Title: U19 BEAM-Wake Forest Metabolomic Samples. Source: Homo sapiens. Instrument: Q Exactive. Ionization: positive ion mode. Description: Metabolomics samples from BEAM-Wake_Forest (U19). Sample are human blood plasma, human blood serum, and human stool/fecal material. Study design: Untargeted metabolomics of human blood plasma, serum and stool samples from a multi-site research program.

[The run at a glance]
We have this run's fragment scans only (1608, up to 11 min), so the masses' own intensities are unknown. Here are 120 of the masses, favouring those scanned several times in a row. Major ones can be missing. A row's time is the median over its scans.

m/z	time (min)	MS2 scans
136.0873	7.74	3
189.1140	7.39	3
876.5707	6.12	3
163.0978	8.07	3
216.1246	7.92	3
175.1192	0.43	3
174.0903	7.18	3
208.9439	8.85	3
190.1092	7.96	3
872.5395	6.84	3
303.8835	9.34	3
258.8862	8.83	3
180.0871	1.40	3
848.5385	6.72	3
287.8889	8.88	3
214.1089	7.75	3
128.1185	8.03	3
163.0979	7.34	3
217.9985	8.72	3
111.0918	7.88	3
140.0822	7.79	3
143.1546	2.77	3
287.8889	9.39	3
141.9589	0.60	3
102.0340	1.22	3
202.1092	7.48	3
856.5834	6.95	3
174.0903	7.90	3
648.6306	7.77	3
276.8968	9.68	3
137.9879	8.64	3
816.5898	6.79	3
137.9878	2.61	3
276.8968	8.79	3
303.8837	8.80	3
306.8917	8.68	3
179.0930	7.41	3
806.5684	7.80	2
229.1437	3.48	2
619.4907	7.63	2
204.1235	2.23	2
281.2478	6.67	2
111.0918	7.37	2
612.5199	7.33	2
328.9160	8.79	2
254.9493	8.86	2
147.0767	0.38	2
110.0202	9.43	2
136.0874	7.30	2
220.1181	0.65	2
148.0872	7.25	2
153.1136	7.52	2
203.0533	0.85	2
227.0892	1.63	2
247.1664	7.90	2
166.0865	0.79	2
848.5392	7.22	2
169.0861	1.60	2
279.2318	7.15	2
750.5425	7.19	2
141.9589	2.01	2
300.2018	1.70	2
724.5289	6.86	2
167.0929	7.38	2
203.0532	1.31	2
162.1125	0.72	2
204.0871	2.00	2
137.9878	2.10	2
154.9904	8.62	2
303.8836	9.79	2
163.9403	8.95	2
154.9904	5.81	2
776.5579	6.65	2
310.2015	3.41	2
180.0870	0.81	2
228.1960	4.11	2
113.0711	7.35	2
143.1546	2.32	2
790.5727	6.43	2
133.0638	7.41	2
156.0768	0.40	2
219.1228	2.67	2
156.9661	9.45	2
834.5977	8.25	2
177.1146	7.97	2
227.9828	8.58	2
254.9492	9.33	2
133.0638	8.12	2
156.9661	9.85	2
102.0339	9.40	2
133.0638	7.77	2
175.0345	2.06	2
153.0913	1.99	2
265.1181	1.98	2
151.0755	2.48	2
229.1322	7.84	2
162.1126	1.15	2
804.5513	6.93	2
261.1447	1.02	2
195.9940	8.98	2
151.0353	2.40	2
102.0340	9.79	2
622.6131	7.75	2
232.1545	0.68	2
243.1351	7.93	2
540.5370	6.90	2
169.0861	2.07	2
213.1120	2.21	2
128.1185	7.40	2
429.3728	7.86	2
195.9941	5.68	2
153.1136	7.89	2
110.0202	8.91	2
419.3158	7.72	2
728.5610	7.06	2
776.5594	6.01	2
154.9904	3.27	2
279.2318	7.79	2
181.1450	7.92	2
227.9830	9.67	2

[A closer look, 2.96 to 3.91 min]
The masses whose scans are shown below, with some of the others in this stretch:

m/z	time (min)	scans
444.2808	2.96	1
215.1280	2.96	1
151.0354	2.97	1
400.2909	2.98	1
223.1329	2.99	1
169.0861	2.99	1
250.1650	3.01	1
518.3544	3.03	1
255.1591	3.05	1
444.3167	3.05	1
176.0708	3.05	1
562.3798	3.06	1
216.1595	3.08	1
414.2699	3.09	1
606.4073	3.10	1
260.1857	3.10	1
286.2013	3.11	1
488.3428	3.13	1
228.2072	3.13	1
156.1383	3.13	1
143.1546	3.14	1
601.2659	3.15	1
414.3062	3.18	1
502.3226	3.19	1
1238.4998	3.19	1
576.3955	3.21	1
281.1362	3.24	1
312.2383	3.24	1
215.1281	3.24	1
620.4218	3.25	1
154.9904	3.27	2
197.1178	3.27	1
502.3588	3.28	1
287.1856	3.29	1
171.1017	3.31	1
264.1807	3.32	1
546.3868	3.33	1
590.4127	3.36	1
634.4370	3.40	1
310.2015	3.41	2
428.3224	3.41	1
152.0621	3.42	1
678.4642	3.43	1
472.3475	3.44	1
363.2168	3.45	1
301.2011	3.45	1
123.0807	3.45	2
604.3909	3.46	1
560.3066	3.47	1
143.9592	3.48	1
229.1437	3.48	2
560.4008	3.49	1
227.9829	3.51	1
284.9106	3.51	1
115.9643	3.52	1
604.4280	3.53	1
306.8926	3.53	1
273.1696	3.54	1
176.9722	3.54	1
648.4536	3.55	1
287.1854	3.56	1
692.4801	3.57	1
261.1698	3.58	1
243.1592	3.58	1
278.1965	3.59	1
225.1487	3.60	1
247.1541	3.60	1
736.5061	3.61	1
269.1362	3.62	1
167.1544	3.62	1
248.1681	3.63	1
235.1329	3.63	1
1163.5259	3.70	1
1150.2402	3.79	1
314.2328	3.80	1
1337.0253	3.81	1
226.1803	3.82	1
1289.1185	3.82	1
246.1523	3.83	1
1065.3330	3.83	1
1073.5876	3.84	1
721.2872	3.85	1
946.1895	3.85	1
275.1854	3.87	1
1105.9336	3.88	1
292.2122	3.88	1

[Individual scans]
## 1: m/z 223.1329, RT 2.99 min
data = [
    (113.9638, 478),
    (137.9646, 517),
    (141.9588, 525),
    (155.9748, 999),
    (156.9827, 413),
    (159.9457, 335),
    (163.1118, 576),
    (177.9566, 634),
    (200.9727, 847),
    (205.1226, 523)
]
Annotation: Reads as inorganic or metal-containing ion. Estimated probability 0.80.

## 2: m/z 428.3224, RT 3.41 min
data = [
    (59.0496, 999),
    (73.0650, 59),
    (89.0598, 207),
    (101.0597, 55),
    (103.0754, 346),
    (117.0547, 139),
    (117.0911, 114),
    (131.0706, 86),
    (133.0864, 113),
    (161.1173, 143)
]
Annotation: C20H46NO8+; most likely C20H42O8 as [M+NH4]+. No structure assigned. Estimated probability 0.93. Class: Organooxygen compounds.
Peaks: m/z 161.1173 C8H17O3+; m/z 133.0864 C6H13O3+; m/z 131.0706 C6H11O3+; m/z 117.0911 C6H13O2+; m/z 117.0547 C5H9O3+; m/z 103.0754 C5H11O2+; m/z 101.0597 C5H9O2+; m/z 89.0598 C4H9O2+; m/z 73.0650 C4H9O+; m/z 59.0496 C3H7O+
Structure candidates for C20H42O8 [M+NH4]+, most likely first: CC(O)COC(C)COC(C)COC(C)COC(C)COC(C)COCCO (in silico): 0.13; CC(CO)OCC(C)OCC(C)OCC(C)OCC(C)OCC(C)OCCO (in silico): 0.04; none of these: 0.83

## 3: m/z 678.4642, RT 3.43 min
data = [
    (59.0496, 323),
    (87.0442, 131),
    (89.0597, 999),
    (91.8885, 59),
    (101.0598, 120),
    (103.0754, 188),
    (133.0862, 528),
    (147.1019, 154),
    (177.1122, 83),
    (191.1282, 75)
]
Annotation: C31H68NO14+; most likely C31H64O14 as [M+NH4]+. No structure assigned. Estimated probability 0.93. Class: Organooxygen compounds.
Peaks: m/z 191.1282 C9H19O4+; m/z 177.1122 C8H17O4+; m/z 147.1019 C7H15O3+; m/z 133.0862 C6H13O3+; m/z 103.0754 C5H11O2+; m/z 101.0598 C5H9O2+; m/z 89.0597 C4H9O2+; m/z 87.0442 C4H7O2+; m/z 59.0496 C3H7O+

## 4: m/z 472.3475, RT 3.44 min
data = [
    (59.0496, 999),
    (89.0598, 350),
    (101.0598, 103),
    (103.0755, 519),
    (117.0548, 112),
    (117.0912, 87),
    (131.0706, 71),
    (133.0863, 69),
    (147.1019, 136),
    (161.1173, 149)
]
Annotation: C22H50NO9+; most likely C22H46O9 as [M+NH4]+. No structure assigned. Estimated probability 0.94. Class: Organooxygen compounds.
Peaks: m/z 161.1173 C8H17O3+; m/z 147.1019 C7H15O3+; m/z 133.0863 C6H13O3+; m/z 131.0706 C6H11O3+; m/z 117.0912 C6H13O2+; m/z 117.0548 C5H9O3+; m/z 103.0755 C5H11O2+; m/z 101.0598 C5H9O2+; m/z 89.0598 C4H9O2+; m/z 59.0496 C3H7O+

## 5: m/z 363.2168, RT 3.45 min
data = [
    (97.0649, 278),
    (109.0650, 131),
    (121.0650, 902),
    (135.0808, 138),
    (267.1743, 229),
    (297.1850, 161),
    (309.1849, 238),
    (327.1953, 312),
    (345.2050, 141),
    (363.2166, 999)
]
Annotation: Hydrocortisone, C21H30O5, [M+H]+, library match (level 2). SMILES C12CCC(O)(C(=O)CO)C1(C)CC(O)C1C2CCC2=CC(=O)CCC21C. (Lipids and lipid-like molecules / Steroids and steroid derivatives).
Peaks: m/z 363.2166 C21H31O5+ precursor; m/z 327.1953 C21H27O3+ loss of 2 H2O; m/z 309.1849 C21H25O2+ loss of 3 H2O; m/z 297.1850 C20H25O2+; m/z 267.1743 C19H23O+; m/z 135.0808 C9H11O+; m/z 121.0650 C8H9O+; m/z 109.0650 C7H9O+; m/z 97.0649 C6H9O+

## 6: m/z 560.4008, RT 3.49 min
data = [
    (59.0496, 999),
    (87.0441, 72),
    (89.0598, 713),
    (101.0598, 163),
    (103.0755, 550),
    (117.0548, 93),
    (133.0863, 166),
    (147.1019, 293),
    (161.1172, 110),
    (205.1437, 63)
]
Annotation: C26H58NO11+; most likely C26H54O11 as [M+NH4]+. No structure assigned. Estimated probability 0.95. Class: Organooxygen compounds.
Peaks: m/z 205.1437 C10H21O4+; m/z 161.1172 C8H17O3+; m/z 147.1019 C7H15O3+; m/z 133.0863 C6H13O3+; m/z 117.0548 C5H9O3+; m/z 103.0755 C5H11O2+; m/z 101.0598 C5H9O2+; m/z 89.0598 C4H9O2+; m/z 87.0441 C4H7O2+; m/z 59.0496 C3H7O+

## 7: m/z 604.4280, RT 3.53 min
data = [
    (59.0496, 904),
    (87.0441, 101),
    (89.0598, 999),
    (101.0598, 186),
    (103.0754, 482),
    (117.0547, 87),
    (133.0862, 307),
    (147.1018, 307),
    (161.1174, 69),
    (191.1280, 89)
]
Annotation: C28H62NO12+; most likely C28H58O12 as [M+NH4]+. No structure assigned. Estimated probability 0.94.
Peaks: m/z 191.1280 C9H19O4+; m/z 161.1174 C8H17O3+; m/z 147.1018 C7H15O3+; m/z 133.0862 C6H13O3+; m/z 117.0547 C5H9O3+; m/z 103.0754 C5H11O2+; m/z 101.0598 C5H9O2+; m/z 89.0598 C4H9O2+; m/z 87.0441 C4H7O2+; m/z 59.0496 C3H7O+

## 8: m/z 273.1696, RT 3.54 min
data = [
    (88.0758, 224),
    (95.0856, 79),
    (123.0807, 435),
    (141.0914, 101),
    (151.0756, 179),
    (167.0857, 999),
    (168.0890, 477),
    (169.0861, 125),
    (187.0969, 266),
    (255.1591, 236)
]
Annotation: Ion formula C14H25O5+; adduct and structure open. A better scan would help confirm this. Some main peaks are unassigned, so the spectrum may be mixed.

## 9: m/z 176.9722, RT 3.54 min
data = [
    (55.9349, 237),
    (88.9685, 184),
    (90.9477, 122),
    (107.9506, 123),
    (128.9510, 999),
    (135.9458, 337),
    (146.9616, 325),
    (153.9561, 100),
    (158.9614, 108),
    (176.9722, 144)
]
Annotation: Reads as inorganic or metal-containing ion. Estimated probability 0.80.

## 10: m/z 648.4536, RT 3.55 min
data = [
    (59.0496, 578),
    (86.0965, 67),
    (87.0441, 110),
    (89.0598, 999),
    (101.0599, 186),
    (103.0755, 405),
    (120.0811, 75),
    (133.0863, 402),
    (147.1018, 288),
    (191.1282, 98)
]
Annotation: C30H66NO13+; most likely C30H62O13 as [M+NH4]+. No structure assigned. Estimated probability 0.85. Class: Organooxygen compounds.
Peaks: m/z 191.1282 C9H19O4+; m/z 147.1018 C7H15O3+; m/z 133.0863 C6H13O3+; m/z 103.0755 C5H11O2+; m/z 101.0599 C5H9O2+; m/z 89.0598 C4H9O2+; m/z 87.0441 C4H7O2+; m/z 59.0496 C3H7O+

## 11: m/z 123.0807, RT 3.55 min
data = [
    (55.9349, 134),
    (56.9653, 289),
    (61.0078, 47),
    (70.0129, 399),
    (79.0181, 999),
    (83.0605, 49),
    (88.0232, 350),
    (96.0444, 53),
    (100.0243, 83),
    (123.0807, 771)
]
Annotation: C8H11O+; most likely C8H10O as [M+H]+. No structure assigned.

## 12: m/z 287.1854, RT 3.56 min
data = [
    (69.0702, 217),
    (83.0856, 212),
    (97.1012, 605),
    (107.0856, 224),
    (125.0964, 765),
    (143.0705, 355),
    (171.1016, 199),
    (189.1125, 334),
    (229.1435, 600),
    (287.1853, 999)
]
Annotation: Ion formula probably C15H27O5+. Estimated probability 0.76.
Peaks: m/z 287.1853 C15H27O5+ precursor; m/z 229.1435 C12H21O4+ loss of C3H6O; m/z 189.1125 C9H17O4+ loss of C6H10O; m/z 171.1016 C9H15O3+; m/z 143.0705 C7H11O3+; m/z 125.0964 C8H13O+; m/z 107.0856 C8H11+; m/z 97.1012 C7H13+; m/z 83.0856 C6H11+; m/z 69.0702 C5H9+

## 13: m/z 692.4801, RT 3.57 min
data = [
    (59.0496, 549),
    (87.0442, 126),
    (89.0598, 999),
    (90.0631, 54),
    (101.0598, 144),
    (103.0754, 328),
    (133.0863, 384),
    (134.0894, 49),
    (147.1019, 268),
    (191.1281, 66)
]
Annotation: C32H70NO14+; most likely C32H66O14 as [M+NH4]+. No structure assigned. Estimated probability 0.78.
Peaks: m/z 191.1281 C9H19O4+; m/z 147.1019 C7H15O3+; m/z 133.0863 C6H13O3+; m/z 103.0754 C5H11O2+; m/z 101.0598 C5H9O2+; m/z 89.0598 C4H9O2+; m/z 87.0442 C4H7O2+; m/z 59.0496 C3H7O+

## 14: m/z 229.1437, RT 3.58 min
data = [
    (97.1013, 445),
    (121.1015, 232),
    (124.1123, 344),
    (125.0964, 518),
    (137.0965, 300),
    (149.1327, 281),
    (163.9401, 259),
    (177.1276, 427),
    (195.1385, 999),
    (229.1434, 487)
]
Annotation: Ion formula C12H21O4+; adduct and structure open. Estimated probability 0.99.
Peaks: m/z 229.1434 C12H21O4+ precursor; m/z 149.1327 C11H17+ loss of CH4O4; m/z 137.0965 C9H13O+ loss of C3H8O3; m/z 125.0964 C8H13O+; m/z 121.1015 C9H13+; m/z 97.1013 C7H13+

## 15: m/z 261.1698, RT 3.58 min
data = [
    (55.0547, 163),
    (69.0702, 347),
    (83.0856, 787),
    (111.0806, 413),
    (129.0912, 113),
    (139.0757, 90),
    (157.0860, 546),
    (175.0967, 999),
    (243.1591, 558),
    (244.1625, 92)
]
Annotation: C13H25O5+; most likely C13H24O5 as [M+H]+. No structure assigned. Estimated probability 1.00. Class: Hydroxy acids and derivatives.
Peaks: m/z 243.1591 C13H23O4+ loss of H2O; m/z 175.0967 C8H15O4+ loss of C5H10O; m/z 157.0860 C8H13O3+; m/z 139.0757 C8H11O2+; m/z 129.0912 C7H13O2+; m/z 111.0806 C7H11O+; m/z 83.0856 C6H11+; m/z 69.0702 C5H9+; m/z 55.0547 C4H7+
Structure candidates for C13H24O5 [M+H]+, most likely first: CC(C)(CO)COC(=O)CCCCCCC(=O)O (in silico): 0.12; 8-(5-hydroxypentoxy)-8-oxooctanoic acid, O=C(O)CCCCCCC(=O)OCCCCCO: 0.06; none of these: 0.82

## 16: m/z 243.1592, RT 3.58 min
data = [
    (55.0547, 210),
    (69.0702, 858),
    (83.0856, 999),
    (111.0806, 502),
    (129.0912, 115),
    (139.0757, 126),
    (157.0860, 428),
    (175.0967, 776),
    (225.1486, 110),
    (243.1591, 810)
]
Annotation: Comes out with scan 15, and together they fit one molecule, C13H24O5, as [M+H]+ there and [M+H-H2O]+ here. So this ion is probably C13H23O4+.
Peaks: m/z 243.1591 C13H23O4+ precursor; m/z 225.1486 C13H21O3+ loss of H2O; m/z 175.0967 C8H15O4+ loss of C5H8; m/z 157.0860 C8H13O3+ loss of C5H10O; m/z 139.0757 C8H11O2+; m/z 129.0912 C7H13O2+; m/z 111.0806 C7H11O+; m/z 83.0856 C6H11+; m/z 69.0702 C5H9+; m/z 55.0547 C4H7+

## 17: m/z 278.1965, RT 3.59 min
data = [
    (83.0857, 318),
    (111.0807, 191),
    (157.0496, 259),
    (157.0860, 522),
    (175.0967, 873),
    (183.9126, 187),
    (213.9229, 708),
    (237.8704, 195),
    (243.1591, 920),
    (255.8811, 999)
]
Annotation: Comes out with scan 15, and the two masses fit one molecule, C13H24O5, as [M+H]+ there and [M+NH4]+ here. So this ion is probably C13H28NO5+.

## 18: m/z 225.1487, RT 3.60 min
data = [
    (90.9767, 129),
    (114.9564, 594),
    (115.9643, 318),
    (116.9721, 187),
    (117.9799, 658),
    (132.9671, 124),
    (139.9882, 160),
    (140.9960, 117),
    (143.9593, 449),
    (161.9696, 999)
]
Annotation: Ion formula C13H21O3+; adduct and structure open. A better scan would help confirm this. Some main peaks are unassigned, so the spectrum may be mixed.

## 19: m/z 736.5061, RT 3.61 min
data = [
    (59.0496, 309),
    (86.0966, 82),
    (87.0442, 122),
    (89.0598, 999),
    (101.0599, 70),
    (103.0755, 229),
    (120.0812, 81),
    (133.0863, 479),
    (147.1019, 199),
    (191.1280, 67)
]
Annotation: By mass alone: 147.1019 C7H15O3+, 133.0863 C6H13O3+, 120.0812 C8H10N+, 103.0755 C5H11O2+, 101.0599 C5H9O2+, 89.0598 C4H9O2+, 87.0442 C4H7O2+, 86.0966 C5H12N+, 59.0496 C3H7O+. Commonly read as 133.0863 (polyethylene glycol unit), 89.0598 (polyethylene glycol unit), though other structures fit.

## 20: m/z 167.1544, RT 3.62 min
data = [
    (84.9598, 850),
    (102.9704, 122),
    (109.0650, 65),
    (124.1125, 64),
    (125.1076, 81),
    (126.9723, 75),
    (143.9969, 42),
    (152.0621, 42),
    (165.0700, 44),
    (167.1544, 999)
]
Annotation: Ion formula probably C10H19N2+. This spectrum alone may not be enough to confirm it.

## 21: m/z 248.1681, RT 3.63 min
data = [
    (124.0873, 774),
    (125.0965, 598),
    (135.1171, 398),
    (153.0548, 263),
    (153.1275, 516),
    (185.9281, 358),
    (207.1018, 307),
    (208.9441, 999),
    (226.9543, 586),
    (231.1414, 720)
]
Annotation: Ion formula C12H26NO2S+; adduct and structure open. A better scan would help confirm this. Estimated probability 0.91.
Peaks: m/z 231.1414 C12H23O2S+ loss of NH3; m/z 153.1275 C10H17O+; m/z 135.1171 C10H15+; m/z 125.0965 C8H13O+

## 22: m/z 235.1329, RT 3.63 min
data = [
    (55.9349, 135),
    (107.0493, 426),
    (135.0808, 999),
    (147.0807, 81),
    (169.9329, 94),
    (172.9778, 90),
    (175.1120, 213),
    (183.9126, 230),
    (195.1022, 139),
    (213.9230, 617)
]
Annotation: Ion formula C14H19O3+; adduct and structure open. Estimated probability 0.99.
Peaks: m/z 195.1022 C11H15O3+ loss of C3H4; m/z 175.1120 C12H15O+ loss of C2H4O2; m/z 147.0807 C10H11O+ loss of C4H8O2; m/z 135.0808 C9H11O+; m/z 107.0493 C7H7O+

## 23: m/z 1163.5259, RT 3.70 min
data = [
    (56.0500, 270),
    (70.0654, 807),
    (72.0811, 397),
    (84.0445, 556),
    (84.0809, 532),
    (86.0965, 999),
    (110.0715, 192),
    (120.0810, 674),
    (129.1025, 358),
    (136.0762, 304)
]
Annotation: By mass alone: 136.0762 C8H10NO+, 129.1025 C6H13N2O+, 120.0810 C8H10N+, 110.0715 C5H8N3+, 86.0965 C5H12N+, 84.0809 C5H10N+, 84.0445 C4H6NO+, 72.0811 C4H10N+, 70.0654 C4H8N+, 56.0500 C3H6N+. Commonly read as 136.0762 (tyrosine immonium), 120.0810 (phenylalanine immonium), 110.0715 (histidine immonium), though other structures fit.

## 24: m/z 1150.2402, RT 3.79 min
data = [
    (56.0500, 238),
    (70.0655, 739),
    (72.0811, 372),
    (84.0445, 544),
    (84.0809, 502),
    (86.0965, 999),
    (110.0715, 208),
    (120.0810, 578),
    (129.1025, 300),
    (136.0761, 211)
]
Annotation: By mass alone: 136.0761 C8H10NO+, 129.1025 C6H13N2O+, 120.0810 C8H10N+, 110.0715 C5H8N3+, 86.0965 C5H12N+, 84.0809 C5H10N+, 84.0445 C4H6NO+, 72.0811 C4H10N+, 70.0655 C4H8N+, 56.0500 C3H6N+. Commonly read as 136.0761 (tyrosine immonium), 120.0810 (phenylalanine immonium), 110.0715 (histidine immonium), though other structures fit.

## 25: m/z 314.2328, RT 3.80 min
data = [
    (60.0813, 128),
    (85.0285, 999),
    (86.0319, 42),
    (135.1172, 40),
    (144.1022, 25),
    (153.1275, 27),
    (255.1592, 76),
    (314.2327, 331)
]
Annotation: C17H32NO4, seen as [M]+: CAR 10:1. Double-bond position and branching are not determined. (acylcarnitine).
Peaks: m/z 314.2327 C17H32NO4+ precursor; m/z 255.1592 C14H23O4+ loss of C3H9N; m/z 153.1275 C10H17O+; m/z 135.1172 C10H15+; m/z 85.0285 C4H5O2+; m/z 60.0813 C3H10N+

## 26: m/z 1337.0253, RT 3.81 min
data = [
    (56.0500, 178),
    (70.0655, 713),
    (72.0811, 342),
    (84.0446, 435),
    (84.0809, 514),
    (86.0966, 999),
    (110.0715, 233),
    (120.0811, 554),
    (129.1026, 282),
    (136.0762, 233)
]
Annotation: By mass alone: 136.0762 C8H10NO+, 129.1026 C6H13N2O+, 120.0811 C8H10N+, 110.0715 C5H8N3+, 86.0966 C5H12N+, 84.0809 C5H10N+, 84.0446 C4H6NO+, 72.0811 C4H10N+, 70.0655 C4H8N+, 56.0500 C3H6N+. Commonly read as 136.0762 (tyrosine immonium), 120.0811 (phenylalanine immonium), 110.0715 (histidine immonium), though other structures fit.

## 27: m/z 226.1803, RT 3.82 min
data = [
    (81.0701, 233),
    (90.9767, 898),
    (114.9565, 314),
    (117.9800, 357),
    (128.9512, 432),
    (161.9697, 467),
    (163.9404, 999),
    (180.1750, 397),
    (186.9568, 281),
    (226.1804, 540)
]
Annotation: Ion formula probably C13H24NO2+. A better scan would help confirm this. Some main peaks are unassigned, so the spectrum may be mixed.

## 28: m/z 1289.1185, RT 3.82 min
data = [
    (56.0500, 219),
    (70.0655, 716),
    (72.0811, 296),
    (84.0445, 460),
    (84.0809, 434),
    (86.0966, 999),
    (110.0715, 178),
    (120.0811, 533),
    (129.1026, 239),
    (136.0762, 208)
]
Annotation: By mass alone: 136.0762 C8H10NO+, 129.1026 C6H13N2O+, 120.0811 C8H10N+, 110.0715 C5H8N3+, 86.0966 C5H12N+, 84.0809 C5H10N+, 84.0445 C4H6NO+, 72.0811 C4H10N+, 70.0655 C4H8N+, 56.0500 C3H6N+. Commonly read as 136.0762 (tyrosine immonium), 120.0811 (phenylalanine immonium), 110.0715 (histidine immonium), though other structures fit.

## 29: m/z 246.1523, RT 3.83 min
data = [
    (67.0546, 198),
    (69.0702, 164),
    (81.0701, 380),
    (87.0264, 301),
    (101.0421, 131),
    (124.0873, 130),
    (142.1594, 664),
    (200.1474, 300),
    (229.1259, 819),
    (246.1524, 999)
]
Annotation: [M+H]+ of C12H23NO2S, probably 2-octyl-1,3-thiazolidine-4-carboxylic acid, CCCCCCCCC1NC(C(=O)O)CS1. Estimated probability 0.70.
Peaks: m/z 246.1524 C12H24NO2S+ precursor; m/z 229.1259 C12H21O2S+ loss of NH3; m/z 200.1474 C11H22NS+ loss of CH2O2; m/z 142.1594 C9H20N+; m/z 101.0421 C5H9S+; m/z 87.0264 C4H7S+; m/z 81.0701 C6H9+; m/z 69.0702 C5H9+; m/z 67.0546 C5H7+
Structure candidates for C12H23NO2S [M+H]+, most likely first: 2-octyl-1,3-thiazolidine-4-carboxylic acid, CCCCCCCCC1NC(C(=O)O)CS1: 0.70; none of these: 0.30

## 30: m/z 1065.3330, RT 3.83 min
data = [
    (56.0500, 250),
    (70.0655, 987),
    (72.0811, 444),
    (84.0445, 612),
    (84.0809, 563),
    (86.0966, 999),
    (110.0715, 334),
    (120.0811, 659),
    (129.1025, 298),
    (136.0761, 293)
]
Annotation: By mass alone: 136.0761 C8H10NO+, 129.1025 C6H13N2O+, 120.0811 C8H10N+, 110.0715 C5H8N3+, 86.0966 C5H12N+, 84.0809 C5H10N+, 84.0445 C4H6NO+, 72.0811 C4H10N+, 70.0655 C4H8N+, 56.0500 C3H6N+. Commonly read as 136.0761 (tyrosine immonium), 120.0811 (phenylalanine immonium), 110.0715 (histidine immonium), though other structures fit.

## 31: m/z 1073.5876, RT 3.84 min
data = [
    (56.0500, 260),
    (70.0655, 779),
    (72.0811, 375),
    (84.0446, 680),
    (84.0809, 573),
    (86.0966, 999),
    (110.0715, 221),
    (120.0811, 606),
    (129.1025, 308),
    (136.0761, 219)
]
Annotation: By mass alone: 136.0761 C8H10NO+, 129.1025 C6H13N2O+, 120.0811 C8H10N+, 110.0715 C5H8N3+, 86.0966 C5H12N+, 84.0809 C5H10N+, 84.0446 C4H6NO+, 72.0811 C4H10N+, 70.0655 C4H8N+, 56.0500 C3H6N+. Commonly read as 136.0761 (tyrosine immonium), 120.0811 (phenylalanine immonium), 110.0715 (histidine immonium), though other structures fit.

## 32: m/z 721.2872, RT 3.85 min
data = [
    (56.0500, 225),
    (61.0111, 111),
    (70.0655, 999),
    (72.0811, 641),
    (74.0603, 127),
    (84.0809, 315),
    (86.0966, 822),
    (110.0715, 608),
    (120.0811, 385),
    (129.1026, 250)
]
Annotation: Ranked ion formulas (unconfirmed): C40H41N4O9+, score 0.11. By mass alone: 129.1026 C6H13N2O+, 120.0811 C8H10N+, 110.0715 C5H8N3+, 86.0966 C5H12N+, 84.0809 C5H10N+, 74.0603 C3H8NO+, 72.0811 C4H10N+, 70.0655 C4H8N+, 56.0500 C3H6N+. Commonly read as 120.0811 (phenylalanine immonium), 110.0715 (histidine immonium), 86.0966 (leucine or isoleucine immonium), though other structures fit.

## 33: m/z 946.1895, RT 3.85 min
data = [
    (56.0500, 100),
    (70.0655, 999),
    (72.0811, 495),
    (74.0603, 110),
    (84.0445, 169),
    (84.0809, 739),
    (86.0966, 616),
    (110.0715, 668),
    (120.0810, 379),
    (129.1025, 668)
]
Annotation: By mass alone: 129.1025 C6H13N2O+, 120.0810 C8H10N+, 110.0715 C5H8N3+, 86.0966 C5H12N+, 84.0809 C5H10N+, 84.0445 C4H6NO+, 74.0603 C3H8NO+, 72.0811 C4H10N+, 70.0655 C4H8N+, 56.0500 C3H6N+. Commonly read as 120.0810 (phenylalanine immonium), 110.0715 (histidine immonium), 86.0966 (leucine or isoleucine immonium), though other structures fit.

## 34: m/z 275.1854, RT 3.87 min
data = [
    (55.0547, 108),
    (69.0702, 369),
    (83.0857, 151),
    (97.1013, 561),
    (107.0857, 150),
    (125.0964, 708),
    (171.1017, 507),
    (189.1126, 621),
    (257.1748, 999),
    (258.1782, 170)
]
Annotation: C14H27O5+; most likely C14H26O5 as [M+H]+. No structure assigned. Estimated probability 0.99. Class: Hydroxy acids and derivatives.
Peaks: m/z 257.1748 C14H25O4+ loss of H2O; m/z 189.1126 C9H17O4+ loss of C5H10O; m/z 171.1017 C9H15O3+; m/z 125.0964 C8H13O+; m/z 107.0857 C8H11+; m/z 97.1013 C7H13+; m/z 83.0857 C6H11+; m/z 69.0702 C5H9+; m/z 55.0547 C4H7+

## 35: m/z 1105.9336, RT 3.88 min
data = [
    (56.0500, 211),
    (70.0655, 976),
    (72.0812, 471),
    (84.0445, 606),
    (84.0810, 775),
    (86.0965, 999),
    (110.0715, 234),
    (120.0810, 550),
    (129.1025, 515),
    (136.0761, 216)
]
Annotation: By mass alone: 136.0761 C8H10NO+, 129.1025 C6H13N2O+, 120.0810 C8H10N+, 110.0715 C5H8N3+, 86.0965 C5H12N+, 84.0810 C5H10N+, 84.0445 C4H6NO+, 72.0812 C4H10N+, 70.0655 C4H8N+, 56.0500 C3H6N+. Commonly read as 136.0761 (tyrosine immonium), 120.0810 (phenylalanine immonium), 110.0715 (histidine immonium), though other structures fit.

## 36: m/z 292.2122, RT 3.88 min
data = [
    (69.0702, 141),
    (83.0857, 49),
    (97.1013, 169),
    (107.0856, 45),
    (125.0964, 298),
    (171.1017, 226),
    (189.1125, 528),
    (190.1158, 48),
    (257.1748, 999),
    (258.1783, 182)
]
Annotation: Comes out with scan 34, and together they fit one molecule, C14H26O5, as [M+H]+ there and [M+NH4]+ here. Tentatively neopentyl glycol azelate, CC(C)(CO)COC(=O)CCCCCCCC(=O)O (C14H26O5, [M+NH4]+). Estimated probability 0.54. Class: Hydroxy acids and derivatives.
Peaks: m/z 257.1748 C14H25O4+ loss of H2O + NH3; m/z 189.1125 C9H17O4+; m/z 125.0964 C8H13O+; m/z 107.0856 C8H11+; m/z 97.1013 C7H13+; m/z 83.0857 C6H11+; m/z 69.0702 C5H9+
Structure candidates for C14H26O5 [M+NH4]+, most likely first: neopentyl glycol azelate, CC(C)(CO)COC(=O)CCCCCCCC(=O)O: 0.54; 9-(5-hydroxypentoxy)-9-oxononanoic acid, O=C(O)CCCCCCCC(=O)OCCCCCO: 0.04; none of these: 0.42

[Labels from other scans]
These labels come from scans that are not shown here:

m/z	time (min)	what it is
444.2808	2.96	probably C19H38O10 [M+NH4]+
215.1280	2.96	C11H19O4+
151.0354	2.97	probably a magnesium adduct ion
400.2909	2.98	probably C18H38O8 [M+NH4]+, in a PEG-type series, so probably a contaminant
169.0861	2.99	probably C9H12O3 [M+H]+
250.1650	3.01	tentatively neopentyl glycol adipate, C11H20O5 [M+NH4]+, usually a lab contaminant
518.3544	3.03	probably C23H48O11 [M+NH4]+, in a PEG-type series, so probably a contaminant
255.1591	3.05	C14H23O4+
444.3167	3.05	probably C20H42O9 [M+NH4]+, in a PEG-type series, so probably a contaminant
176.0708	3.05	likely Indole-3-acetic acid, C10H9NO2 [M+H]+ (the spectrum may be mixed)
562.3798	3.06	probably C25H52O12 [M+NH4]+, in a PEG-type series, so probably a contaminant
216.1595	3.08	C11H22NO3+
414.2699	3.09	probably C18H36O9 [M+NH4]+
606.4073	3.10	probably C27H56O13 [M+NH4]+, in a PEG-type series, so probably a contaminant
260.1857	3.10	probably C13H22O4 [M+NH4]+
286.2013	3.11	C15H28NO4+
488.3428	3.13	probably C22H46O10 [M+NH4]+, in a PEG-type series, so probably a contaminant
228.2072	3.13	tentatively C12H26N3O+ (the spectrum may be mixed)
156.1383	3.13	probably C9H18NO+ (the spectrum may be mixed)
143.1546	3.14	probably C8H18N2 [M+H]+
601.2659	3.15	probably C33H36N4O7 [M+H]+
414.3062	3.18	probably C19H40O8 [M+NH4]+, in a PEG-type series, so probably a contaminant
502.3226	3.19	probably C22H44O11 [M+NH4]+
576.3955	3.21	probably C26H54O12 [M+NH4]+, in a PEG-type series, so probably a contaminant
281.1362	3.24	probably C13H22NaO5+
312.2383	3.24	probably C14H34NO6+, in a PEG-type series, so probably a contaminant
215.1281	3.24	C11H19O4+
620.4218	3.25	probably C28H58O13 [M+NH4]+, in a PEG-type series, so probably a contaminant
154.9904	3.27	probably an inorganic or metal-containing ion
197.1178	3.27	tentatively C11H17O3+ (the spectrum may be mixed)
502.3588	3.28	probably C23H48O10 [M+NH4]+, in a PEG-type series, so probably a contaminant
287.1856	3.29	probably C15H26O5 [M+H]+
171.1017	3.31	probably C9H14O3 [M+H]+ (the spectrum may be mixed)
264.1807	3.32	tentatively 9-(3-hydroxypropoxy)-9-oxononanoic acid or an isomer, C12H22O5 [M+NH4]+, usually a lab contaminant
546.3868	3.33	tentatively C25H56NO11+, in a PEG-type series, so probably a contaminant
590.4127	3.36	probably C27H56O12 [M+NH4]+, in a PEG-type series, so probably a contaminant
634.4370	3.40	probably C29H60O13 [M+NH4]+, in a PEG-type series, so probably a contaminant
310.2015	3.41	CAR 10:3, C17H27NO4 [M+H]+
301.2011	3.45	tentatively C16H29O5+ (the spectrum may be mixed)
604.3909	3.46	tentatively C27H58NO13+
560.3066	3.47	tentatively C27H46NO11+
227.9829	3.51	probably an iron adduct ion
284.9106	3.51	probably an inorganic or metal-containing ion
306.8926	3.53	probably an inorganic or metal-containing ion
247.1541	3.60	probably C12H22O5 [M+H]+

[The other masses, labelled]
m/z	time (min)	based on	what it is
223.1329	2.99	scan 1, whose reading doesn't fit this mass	no label
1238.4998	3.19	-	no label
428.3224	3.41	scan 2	probably C20H42O8 [M+NH4]+
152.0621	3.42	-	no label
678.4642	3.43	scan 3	probably C31H64O14 [M+NH4]+, in a PEG-type series, so probably a contaminant
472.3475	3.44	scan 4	probably C22H46O9 [M+NH4]+
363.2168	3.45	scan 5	putatively Hydrocortisone, C21H30O5 [M+H]+
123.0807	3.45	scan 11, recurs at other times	probably C8H10O [M+H]+ (perhaps background, or a peak's tail)
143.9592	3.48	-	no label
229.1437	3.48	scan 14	C12H21O4+
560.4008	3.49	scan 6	probably C26H54O11 [M+NH4]+, in a PEG-type series, so probably a contaminant
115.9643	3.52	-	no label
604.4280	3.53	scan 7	probably C28H58O12 [M+NH4]+, in a PEG-type series, so probably a contaminant
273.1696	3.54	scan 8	probably C14H25O5+ (the spectrum may be mixed)
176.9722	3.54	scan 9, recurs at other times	probably an inorganic or metal-containing ion (perhaps background, or a peak's tail)
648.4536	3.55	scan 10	probably C30H62O13 [M+NH4]+, in a PEG-type series, so probably a contaminant
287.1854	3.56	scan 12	tentatively C15H27O5+
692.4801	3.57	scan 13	probably C32H66O14 [M+NH4]+, in a PEG-type series, so probably a contaminant
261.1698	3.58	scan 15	probably C13H24O5 [M+H]+
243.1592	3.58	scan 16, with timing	probably [M+H-H2O]+ of the molecule that gives 261.1698 (C13H24O5)
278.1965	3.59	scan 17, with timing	probably [M+NH4]+ of the molecule that gives 261.1698 (C13H24O5)
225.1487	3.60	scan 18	probably C13H21O3+ (the spectrum may be mixed)
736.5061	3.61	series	likely an ethoxylated polymer, one of a series with steps of C2H4O
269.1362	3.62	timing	probably [M+Na]+ of the molecule that gives 247.1541 (C12H22O5)
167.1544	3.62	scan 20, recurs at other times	tentatively C10H19N2+ (perhaps background, or a peak's tail)
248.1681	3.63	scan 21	probably C12H26NO2S+
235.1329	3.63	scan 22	C14H19O3+
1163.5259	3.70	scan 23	no label
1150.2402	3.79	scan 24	no label
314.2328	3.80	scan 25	putatively CAR 10:1, C17H32NO4 [M]+
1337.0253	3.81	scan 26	no label
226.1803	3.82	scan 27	tentatively C13H24NO2+ (the spectrum may be mixed)
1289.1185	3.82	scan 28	no label
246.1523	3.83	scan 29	likely 2-octyl-1,3-thiazolidine-4-carboxylic acid, C12H23NO2S [M+H]+
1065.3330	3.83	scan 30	no label
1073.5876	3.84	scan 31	no label
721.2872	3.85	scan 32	no label
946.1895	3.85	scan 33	no label
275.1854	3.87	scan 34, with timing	probably [M+H]+ of the molecule that gives 292.2122 (tentatively neopentyl glycol azelate), usually a lab contaminant
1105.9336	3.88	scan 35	no label
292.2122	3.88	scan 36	tentatively neopentyl glycol azelate, C14H26O5 [M+NH4]+, usually a lab contaminant

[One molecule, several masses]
- At 3.58 min, 3 masses probably come from one molecule, C13H24O5: 261.1698 [M+H]+, 278.1965 [M+NH4]+ and 243.1592 [M+H-H2O]+.
- At 3.60 min, 2 masses probably come from one molecule, C12H22O5: 247.1541 [M+H]+ and 269.1362 [M+Na]+.
- At 3.88 min, 2 masses probably come from one molecule, tentatively neopentyl glycol azelate (C14H26O5), usually a lab contaminant: 292.2122 [M+NH4]+ and 275.1854 [M+H]+.